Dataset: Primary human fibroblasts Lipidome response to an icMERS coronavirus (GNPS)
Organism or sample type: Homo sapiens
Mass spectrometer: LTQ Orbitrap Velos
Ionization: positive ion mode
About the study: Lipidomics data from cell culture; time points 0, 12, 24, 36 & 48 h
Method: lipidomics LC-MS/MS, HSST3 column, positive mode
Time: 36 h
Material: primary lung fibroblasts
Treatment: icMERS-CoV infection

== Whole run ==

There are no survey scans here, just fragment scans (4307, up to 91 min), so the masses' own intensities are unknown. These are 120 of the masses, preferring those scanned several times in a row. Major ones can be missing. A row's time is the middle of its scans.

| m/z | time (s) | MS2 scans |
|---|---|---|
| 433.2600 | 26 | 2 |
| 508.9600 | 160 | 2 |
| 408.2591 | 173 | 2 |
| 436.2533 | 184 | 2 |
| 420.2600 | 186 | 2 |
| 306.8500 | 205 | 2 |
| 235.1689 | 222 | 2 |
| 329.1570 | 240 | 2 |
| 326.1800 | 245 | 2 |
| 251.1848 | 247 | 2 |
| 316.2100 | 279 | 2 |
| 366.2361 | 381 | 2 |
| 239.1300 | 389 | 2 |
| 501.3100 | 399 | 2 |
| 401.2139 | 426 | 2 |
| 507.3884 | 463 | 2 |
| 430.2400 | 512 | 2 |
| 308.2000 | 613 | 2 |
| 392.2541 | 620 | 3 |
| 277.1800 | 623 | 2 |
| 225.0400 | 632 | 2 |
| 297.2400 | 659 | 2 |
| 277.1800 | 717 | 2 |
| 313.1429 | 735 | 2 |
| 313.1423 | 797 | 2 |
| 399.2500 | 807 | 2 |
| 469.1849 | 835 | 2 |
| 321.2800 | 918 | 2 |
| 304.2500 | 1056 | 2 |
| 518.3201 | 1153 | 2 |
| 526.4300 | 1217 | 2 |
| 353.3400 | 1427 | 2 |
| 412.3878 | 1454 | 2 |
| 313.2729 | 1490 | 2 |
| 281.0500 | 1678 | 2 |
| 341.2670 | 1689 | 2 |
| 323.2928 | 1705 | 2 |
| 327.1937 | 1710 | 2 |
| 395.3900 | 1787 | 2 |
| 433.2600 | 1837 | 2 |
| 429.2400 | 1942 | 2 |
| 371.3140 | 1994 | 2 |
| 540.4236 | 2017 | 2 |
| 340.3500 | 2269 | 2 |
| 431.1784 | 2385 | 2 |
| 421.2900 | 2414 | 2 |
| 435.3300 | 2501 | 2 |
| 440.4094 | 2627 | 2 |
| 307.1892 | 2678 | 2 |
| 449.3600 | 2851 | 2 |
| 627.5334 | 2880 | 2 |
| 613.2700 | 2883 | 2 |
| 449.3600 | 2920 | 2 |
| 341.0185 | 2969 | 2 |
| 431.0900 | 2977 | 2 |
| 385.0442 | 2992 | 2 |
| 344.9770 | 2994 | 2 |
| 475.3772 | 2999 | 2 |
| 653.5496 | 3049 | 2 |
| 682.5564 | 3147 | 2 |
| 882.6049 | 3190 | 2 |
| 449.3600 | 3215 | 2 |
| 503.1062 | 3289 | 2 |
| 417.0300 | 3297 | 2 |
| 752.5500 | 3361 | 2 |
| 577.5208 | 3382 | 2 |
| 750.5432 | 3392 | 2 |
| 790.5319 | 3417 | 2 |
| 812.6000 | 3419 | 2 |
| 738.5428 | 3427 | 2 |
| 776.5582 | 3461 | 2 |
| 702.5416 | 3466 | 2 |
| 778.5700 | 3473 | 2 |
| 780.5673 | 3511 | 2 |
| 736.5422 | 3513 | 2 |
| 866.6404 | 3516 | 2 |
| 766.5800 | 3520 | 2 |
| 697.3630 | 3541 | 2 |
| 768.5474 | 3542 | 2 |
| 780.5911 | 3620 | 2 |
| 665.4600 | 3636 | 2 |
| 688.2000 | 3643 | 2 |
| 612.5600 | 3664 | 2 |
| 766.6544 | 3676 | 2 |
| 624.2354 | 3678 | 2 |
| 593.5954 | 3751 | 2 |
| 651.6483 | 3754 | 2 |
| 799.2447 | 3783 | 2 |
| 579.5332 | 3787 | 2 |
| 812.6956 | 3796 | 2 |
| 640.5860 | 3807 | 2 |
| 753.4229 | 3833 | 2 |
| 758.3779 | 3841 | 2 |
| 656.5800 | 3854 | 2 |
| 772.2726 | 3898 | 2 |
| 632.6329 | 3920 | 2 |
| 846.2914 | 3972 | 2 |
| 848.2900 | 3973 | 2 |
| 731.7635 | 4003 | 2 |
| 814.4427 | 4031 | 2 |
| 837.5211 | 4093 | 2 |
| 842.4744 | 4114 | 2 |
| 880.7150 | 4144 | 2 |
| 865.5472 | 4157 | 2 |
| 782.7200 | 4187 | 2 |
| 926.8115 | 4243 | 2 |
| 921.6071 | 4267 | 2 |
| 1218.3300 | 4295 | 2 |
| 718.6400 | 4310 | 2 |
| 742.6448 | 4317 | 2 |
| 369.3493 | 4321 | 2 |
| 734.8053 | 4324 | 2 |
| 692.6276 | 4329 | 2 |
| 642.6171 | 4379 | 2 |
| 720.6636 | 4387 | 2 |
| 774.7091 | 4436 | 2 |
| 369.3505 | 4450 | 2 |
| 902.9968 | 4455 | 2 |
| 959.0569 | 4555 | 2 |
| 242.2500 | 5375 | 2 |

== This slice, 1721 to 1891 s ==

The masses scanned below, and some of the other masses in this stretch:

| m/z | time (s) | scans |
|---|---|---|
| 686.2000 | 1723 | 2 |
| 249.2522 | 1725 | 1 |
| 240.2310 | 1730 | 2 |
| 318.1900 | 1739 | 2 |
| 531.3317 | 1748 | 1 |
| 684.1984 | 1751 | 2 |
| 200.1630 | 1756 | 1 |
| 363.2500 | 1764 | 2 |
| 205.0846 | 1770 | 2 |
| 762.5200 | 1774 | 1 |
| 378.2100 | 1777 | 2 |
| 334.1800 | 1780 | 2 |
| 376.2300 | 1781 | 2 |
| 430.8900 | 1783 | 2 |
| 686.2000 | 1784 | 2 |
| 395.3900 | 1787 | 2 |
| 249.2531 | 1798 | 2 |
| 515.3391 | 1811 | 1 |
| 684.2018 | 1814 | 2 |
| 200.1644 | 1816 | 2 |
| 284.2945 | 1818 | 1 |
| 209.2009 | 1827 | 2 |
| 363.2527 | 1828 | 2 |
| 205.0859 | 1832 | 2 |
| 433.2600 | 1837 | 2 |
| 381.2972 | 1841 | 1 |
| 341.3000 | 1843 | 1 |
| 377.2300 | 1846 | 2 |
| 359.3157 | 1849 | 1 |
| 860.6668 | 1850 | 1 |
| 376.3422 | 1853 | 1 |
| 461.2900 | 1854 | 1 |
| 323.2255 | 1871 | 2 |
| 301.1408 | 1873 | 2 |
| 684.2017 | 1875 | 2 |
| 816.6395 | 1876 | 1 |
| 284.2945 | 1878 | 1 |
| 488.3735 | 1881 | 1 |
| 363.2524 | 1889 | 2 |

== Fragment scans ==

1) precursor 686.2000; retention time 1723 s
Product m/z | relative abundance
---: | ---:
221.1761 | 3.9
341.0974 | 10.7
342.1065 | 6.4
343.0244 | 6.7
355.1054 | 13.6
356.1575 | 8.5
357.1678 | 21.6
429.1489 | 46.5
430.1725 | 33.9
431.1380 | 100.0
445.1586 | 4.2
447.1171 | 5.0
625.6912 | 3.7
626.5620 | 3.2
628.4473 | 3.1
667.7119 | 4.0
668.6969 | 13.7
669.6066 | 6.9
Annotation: Likely siloxane background ion. This scan alone may not settle the call.

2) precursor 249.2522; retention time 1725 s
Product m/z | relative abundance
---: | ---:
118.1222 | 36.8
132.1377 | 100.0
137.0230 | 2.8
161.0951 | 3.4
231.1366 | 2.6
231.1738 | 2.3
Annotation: By mass alone: 132.1377 C7H18NO+, 118.1222 C6H16NO+.

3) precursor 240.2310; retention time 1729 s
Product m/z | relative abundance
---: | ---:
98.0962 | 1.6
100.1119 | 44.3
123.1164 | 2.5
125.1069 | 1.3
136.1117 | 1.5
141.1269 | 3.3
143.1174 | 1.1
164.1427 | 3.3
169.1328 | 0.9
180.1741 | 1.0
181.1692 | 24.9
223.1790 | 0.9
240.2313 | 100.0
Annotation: Best ion formula, uncertain: C15H30NO+.
Assigned peaks: 100.1119 C6H14N+; 123.1164 C9H15+; 141.1269 C9H17O+ loss of C6H13N; 240.2313 precursor

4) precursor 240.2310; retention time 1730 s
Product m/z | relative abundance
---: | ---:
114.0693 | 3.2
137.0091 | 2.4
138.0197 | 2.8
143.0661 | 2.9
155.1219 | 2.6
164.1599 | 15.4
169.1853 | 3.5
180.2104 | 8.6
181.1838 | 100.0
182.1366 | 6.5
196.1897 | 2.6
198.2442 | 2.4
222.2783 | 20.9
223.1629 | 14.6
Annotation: Composition C15H30NO+; not identified further. This scan alone may not settle the call.

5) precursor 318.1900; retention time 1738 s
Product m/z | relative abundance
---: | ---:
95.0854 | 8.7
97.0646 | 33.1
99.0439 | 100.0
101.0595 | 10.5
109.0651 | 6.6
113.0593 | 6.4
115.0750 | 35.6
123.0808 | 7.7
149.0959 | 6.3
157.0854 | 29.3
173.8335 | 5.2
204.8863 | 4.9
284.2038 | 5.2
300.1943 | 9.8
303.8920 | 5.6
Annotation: Likely formula C15H24O6 ([M+NH4]+, ion C15H28NO6+).
Assigned peaks: 95.0854 C7H11+; 97.0646 C6H9O+; 99.0439 C5H7O2+; 101.0595 C5H9O2+; 109.0651 C7H9O+; 113.0593 C6H9O2+; 115.0750 C6H11O2+; 123.0808 C8H11O+; 149.0959 C10H13O+; 157.0854 C8H13O3+

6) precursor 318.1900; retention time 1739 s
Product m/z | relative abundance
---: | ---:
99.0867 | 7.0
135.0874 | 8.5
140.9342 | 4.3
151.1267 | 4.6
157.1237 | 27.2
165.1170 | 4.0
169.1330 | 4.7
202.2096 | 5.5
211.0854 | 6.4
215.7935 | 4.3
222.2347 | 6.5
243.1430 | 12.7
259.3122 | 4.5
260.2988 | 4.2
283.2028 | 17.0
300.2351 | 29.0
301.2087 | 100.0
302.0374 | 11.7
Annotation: Composition C15H28NO6+; not identified further. This scan alone may not settle the call. Much of the strong signal is not assigned to this ion.

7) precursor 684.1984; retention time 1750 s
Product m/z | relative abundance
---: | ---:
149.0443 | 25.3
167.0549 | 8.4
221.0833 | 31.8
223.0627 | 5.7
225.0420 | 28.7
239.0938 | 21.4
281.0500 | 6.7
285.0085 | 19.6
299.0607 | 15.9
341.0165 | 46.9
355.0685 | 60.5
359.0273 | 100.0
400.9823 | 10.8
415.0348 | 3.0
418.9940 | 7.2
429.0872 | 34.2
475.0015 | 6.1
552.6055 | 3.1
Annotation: Likely siloxane background ion.

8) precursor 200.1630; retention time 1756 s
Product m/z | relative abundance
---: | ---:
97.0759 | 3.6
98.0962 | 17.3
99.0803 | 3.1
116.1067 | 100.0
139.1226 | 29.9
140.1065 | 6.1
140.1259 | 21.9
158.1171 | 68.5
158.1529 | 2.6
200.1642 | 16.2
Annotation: Likely formula C11H21NO2 ([M+H]+, ion C11H22NO2+).
Assigned peaks: 98.0962 C6H12N+; 116.1067 C6H14NO+ loss of C5H8O; 140.1065 C8H14NO+ loss of C3H8O; 158.1171 C8H16NO2+ loss of C3H6; 200.1642 precursor

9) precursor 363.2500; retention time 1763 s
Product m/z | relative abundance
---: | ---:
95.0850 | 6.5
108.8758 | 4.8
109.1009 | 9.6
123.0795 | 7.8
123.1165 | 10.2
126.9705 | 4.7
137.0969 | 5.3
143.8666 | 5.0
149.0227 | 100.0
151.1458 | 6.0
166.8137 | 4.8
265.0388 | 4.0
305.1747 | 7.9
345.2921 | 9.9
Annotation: Likely formula C22H34O4 ([M+H]+, ion C22H35O4+). Class: Benzene and substituted derivatives.
Assigned peaks: 95.0850 C7H11+; 109.1009 C8H13+; 123.0795 C8H11O+; 123.1165 C9H15+; 137.0969 C9H13O+; 149.0227 C8H5O3+; 305.1747 C18H25O4+ loss of C4H10

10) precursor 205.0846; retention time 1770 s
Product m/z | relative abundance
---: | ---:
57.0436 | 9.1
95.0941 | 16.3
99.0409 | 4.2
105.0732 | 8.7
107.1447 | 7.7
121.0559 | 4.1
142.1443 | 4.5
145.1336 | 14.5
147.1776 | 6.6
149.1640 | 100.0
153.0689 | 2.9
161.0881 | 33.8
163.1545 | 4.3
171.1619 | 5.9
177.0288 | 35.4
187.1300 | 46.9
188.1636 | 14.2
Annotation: Composition C12H13O3+; not identified further. This scan alone may not settle the call. Much of the strong signal is not assigned to this ion.

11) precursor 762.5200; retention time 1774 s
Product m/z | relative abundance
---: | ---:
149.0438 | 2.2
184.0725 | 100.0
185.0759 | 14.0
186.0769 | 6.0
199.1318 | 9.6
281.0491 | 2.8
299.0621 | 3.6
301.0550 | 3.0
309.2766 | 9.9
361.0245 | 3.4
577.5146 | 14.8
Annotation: Likely formula C40H76NO10P ([M+H]+, ion C40H77NO10P+). Class: Glycerophospholipids.
Assigned peaks: 184.0725 C5H15NO4P+; 199.1318 C11H19O3+; 309.2766 C20H37O2+; 577.5146 C37H69O4+

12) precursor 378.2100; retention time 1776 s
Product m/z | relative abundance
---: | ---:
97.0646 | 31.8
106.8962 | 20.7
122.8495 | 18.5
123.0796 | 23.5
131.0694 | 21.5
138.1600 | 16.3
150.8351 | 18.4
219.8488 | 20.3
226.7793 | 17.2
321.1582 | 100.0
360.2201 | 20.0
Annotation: Candidate ion formulas, none certain: C17H32NO8+, score 0.15.

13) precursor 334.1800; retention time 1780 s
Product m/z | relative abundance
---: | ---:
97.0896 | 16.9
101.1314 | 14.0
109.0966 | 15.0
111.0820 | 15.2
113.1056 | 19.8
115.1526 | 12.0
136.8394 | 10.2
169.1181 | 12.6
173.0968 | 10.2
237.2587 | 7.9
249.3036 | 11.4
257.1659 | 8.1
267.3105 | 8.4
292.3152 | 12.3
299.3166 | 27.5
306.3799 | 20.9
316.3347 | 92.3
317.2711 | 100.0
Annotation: By mass alone: 113.1056 C6H13N2+, 101.1314 C7H17+.

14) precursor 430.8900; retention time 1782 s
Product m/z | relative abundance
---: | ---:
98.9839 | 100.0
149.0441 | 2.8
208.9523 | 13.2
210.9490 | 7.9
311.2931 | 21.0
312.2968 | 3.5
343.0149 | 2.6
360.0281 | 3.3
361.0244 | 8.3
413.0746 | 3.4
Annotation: Likely inorganic or metal-containing ion.

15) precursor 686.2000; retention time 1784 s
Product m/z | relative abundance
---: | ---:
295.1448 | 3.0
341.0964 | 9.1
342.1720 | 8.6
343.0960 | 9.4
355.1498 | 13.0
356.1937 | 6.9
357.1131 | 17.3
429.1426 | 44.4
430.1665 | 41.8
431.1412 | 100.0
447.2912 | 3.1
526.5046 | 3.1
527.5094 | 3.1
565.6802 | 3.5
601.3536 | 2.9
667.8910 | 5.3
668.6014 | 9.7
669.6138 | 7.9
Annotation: Likely siloxane background ion. This scan alone may not settle the call.

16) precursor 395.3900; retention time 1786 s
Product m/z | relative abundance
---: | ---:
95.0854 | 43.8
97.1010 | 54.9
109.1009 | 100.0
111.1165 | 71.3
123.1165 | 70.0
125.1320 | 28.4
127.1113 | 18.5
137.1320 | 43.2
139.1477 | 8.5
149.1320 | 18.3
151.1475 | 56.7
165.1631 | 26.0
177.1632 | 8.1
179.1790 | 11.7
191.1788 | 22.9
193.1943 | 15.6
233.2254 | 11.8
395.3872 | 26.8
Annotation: Likely formula C26H50O2 ([M+H]+, ion C26H51O2+).
Assigned peaks: 95.0854 C7H11+; 97.1010 C7H13+; 109.1009 C8H13+; 111.1165 C8H15+; 123.1165 C9H15+; 125.1320 C9H17+; 127.1113 C8H15O+; 137.1320 C10H17+; 139.1477 C10H19+; 149.1320 C11H17+; 151.1475 C11H19+; 165.1631 C12H21+; 177.1632 C13H21+; 179.1790 C13H23+; 191.1788 C14H23+; 193.1943 C14H25+; 395.3872 precursor

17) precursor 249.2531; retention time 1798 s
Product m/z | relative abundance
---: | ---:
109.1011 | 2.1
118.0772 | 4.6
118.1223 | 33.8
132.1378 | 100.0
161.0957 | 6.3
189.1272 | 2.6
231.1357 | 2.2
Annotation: By mass alone: 132.1378 C7H18NO+, 118.1223 C6H16NO+.

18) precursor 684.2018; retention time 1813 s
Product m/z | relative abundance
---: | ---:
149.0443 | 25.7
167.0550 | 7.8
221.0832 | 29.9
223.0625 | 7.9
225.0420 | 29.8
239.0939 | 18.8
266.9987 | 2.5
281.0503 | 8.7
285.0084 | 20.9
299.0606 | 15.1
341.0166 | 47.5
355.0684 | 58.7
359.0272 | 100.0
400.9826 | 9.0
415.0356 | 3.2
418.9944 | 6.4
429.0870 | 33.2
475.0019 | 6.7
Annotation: Likely siloxane background ion.

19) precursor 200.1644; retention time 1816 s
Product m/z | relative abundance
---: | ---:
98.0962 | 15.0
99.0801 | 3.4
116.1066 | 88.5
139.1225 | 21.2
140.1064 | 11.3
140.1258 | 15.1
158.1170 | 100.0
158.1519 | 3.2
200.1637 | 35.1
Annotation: Likely formula C11H21NO2 ([M+H]+, ion C11H22NO2+).
Assigned peaks: 98.0962 C6H12N+; 116.1066 C6H14NO+ loss of C5H8O; 140.1064 C8H14NO+ loss of C3H8O; 158.1170 C8H16NO2+ loss of C3H6; 200.1637 precursor

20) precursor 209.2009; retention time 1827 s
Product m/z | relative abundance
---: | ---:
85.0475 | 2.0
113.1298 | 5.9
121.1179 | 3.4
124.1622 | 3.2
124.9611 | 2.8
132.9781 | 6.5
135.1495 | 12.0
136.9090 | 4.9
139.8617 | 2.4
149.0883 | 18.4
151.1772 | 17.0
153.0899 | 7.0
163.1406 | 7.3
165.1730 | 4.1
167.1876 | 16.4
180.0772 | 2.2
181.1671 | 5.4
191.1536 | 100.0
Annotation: Composition C13H25N2+; not identified further. This scan alone may not settle the call. Much of the strong signal is not assigned to this ion.

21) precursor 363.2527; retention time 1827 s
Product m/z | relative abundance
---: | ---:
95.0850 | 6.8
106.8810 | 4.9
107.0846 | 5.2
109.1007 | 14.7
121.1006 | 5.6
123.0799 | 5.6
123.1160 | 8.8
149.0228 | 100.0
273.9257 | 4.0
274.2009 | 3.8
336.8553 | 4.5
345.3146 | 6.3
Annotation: Likely formula C22H34O4 ([M+H]+, ion C22H35O4+). Class: Benzene and substituted derivatives.
Assigned peaks: 95.0850 C7H11+; 107.0846 C8H11+; 109.1007 C8H13+; 121.1006 C9H13+; 123.0799 C8H11O+; 123.1160 C9H15+; 149.0228 C8H5O3+
Structure candidates for C22H34O4 [M+H]+, most likely first: Diheptyl phthalate, CCCCCCCOC(=O)c1ccccc1C(=O)OCCCCCCC, p=0.09; 2-tetradecoxycarbonylbenzoic acid, CCCCCCCCCCCCCCOC(=O)c1ccccc1C(=O)O, p=0.05; Diisoheptyl phthalate, CC(C)CCCCOC(=O)c1ccccc1C(=O)OCCCCC(C)C, p=0.04; none of these, p=0.82

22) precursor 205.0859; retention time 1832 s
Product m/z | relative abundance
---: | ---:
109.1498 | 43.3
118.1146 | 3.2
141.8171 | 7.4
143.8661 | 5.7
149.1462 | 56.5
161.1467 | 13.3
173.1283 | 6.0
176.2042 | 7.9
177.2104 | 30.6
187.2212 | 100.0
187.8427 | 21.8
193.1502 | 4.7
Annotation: Composition C12H13O3+; not identified further. This scan alone may not settle the call. Much of the strong signal is not assigned to this ion.

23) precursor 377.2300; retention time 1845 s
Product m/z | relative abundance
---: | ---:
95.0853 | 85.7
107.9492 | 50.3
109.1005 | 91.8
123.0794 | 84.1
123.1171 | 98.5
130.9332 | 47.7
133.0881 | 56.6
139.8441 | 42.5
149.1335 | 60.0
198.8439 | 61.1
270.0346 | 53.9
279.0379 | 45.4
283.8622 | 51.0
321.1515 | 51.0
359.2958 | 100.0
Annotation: Best ion formula, uncertain: C22H33O5+. The call may need more than this one scan.

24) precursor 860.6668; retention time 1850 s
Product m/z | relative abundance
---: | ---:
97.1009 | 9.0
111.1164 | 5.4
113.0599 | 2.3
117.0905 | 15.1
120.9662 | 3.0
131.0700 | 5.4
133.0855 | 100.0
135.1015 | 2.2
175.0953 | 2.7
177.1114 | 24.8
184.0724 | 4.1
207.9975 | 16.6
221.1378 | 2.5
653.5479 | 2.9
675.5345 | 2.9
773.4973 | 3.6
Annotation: Likely formula C44H90O14 ([M+NH4]+, ion C44H94NO14+). Class: Organooxygen compounds.
Assigned peaks: 97.1009 C7H13+; 111.1164 C8H15+; 117.0905 C6H13O2+; 131.0700 C6H11O3+; 133.0855 C6H13O3+; 177.1114 C8H17O4+
Structure candidates for C44H90O14 [M+NH4]+, most likely first: CCCCCCCCCCCCCCCCCCOCCOCCOCCOCCOCCOCCOCCOCCOCCOCCOCCOCCOCCO, p=0.52; none of these, p=0.48

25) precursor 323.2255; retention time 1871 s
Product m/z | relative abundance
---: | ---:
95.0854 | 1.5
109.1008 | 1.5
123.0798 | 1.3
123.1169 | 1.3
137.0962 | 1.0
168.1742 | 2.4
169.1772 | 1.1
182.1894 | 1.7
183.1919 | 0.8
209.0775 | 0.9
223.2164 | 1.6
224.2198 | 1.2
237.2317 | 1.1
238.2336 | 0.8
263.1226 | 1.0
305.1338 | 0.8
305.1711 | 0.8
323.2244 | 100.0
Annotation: By mass alone: 168.1742 C11H22N+, 123.1169 C9H15+, 109.1008 C8H13+, 95.0854 C7H11+.

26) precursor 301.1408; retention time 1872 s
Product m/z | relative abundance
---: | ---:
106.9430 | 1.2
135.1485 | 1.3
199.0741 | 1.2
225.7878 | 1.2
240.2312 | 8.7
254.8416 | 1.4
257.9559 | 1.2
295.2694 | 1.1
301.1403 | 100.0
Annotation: Composition C16H22NaO4+; not identified further. This ion alone may not settle the call.

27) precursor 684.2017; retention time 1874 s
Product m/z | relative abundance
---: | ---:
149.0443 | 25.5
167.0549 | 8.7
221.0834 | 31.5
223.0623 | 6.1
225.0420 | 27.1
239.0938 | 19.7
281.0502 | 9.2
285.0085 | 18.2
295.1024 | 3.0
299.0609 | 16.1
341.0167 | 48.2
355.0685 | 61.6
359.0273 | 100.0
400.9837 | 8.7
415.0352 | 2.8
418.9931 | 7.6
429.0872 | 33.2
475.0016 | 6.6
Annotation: Likely siloxane background ion.

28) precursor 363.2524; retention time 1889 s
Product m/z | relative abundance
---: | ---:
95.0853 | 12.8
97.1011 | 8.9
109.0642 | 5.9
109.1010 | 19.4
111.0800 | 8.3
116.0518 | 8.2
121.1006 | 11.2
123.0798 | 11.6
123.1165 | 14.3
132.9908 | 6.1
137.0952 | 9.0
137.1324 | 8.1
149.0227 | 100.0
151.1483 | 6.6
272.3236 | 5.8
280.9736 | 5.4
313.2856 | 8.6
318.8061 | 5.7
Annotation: Likely formula C22H34O4 ([M+H]+, ion C22H35O4+). Class: Benzene and substituted derivatives.
Assigned peaks: 95.0853 C7H11+; 97.1011 C7H13+; 109.0642 C7H9O+; 109.1010 C8H13+; 111.0800 C7H11O+; 121.1006 C9H13+; 123.0798 C8H11O+; 123.1165 C9H15+; 137.0952 C9H13O+; 137.1324 C10H17+; 149.0227 C8H5O3+; 151.1483 C11H19+

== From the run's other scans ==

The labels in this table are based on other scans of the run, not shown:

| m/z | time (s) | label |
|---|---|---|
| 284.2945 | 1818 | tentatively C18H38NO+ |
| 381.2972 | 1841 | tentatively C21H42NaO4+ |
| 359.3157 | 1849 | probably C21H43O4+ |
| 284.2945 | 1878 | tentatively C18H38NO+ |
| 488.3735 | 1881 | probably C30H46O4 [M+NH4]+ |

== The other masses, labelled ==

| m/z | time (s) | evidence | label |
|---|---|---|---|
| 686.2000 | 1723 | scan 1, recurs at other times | probably a siloxane background ion (perhaps background, or a peak's tail) |
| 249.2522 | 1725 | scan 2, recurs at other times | unlabelled (perhaps background, or a peak's tail) |
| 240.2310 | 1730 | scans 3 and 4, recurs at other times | tentatively C15H30NO+ (perhaps background, or a peak's tail) |
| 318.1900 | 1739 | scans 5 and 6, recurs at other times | probably C15H24O6 [M+NH4]+ (perhaps background, or a peak's tail) |
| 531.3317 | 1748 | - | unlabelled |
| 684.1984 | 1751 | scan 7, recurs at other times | probably a siloxane background ion (perhaps background, or a peak's tail) |
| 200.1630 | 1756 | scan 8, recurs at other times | probably C11H21NO2 [M+H]+ (perhaps background, or a peak's tail) |
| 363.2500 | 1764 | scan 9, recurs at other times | probably C22H34O4 [M+H]+ (perhaps background, or a peak's tail) |
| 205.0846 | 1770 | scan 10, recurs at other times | probably C12H13O3+ (the spectrum may be mixed) (perhaps background, or a peak's tail) |
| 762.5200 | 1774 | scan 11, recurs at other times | probably C40H76NO10P [M+H]+ (perhaps background, or a peak's tail) |
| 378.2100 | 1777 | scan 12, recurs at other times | unlabelled (perhaps background, or a peak's tail) |
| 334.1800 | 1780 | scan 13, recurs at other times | unlabelled (perhaps background, or a peak's tail) |
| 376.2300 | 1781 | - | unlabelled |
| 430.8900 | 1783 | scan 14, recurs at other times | probably an inorganic or metal-containing ion (perhaps background, or a peak's tail) |
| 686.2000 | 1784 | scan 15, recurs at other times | probably a siloxane background ion (perhaps background, or a peak's tail) |
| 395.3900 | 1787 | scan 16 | probably C26H50O2 [M+H]+ |
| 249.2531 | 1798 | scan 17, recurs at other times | unlabelled (perhaps background, or a peak's tail) |
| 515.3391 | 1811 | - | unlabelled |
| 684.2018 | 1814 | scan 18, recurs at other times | probably a siloxane background ion (perhaps background, or a peak's tail) |
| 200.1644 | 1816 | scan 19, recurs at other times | probably C11H21NO2 [M+H]+ (perhaps background, or a peak's tail) |
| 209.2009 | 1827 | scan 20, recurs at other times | probably C13H25N2+ (the spectrum may be mixed) (perhaps background, or a peak's tail) |
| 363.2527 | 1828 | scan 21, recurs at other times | probably C22H34O4 [M+H]+ (perhaps background, or a peak's tail) |
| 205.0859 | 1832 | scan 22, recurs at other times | probably C12H13O3+ (the spectrum may be mixed) (perhaps background, or a peak's tail) |
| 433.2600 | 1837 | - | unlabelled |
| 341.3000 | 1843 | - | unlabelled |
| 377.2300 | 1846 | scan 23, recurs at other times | tentatively C22H33O5+ (perhaps background, or a peak's tail) |
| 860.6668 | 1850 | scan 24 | probably C44H90O14 [M+NH4]+ |
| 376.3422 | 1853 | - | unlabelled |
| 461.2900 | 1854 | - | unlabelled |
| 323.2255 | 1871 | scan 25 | unlabelled |
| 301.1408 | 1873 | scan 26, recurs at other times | probably C16H22NaO4+ (perhaps background, or a peak's tail) |
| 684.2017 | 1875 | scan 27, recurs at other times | probably a siloxane background ion (perhaps background, or a peak's tail) |
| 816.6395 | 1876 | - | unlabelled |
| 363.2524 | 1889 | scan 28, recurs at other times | probably C22H34O4 [M+H]+ (perhaps background, or a peak's tail) |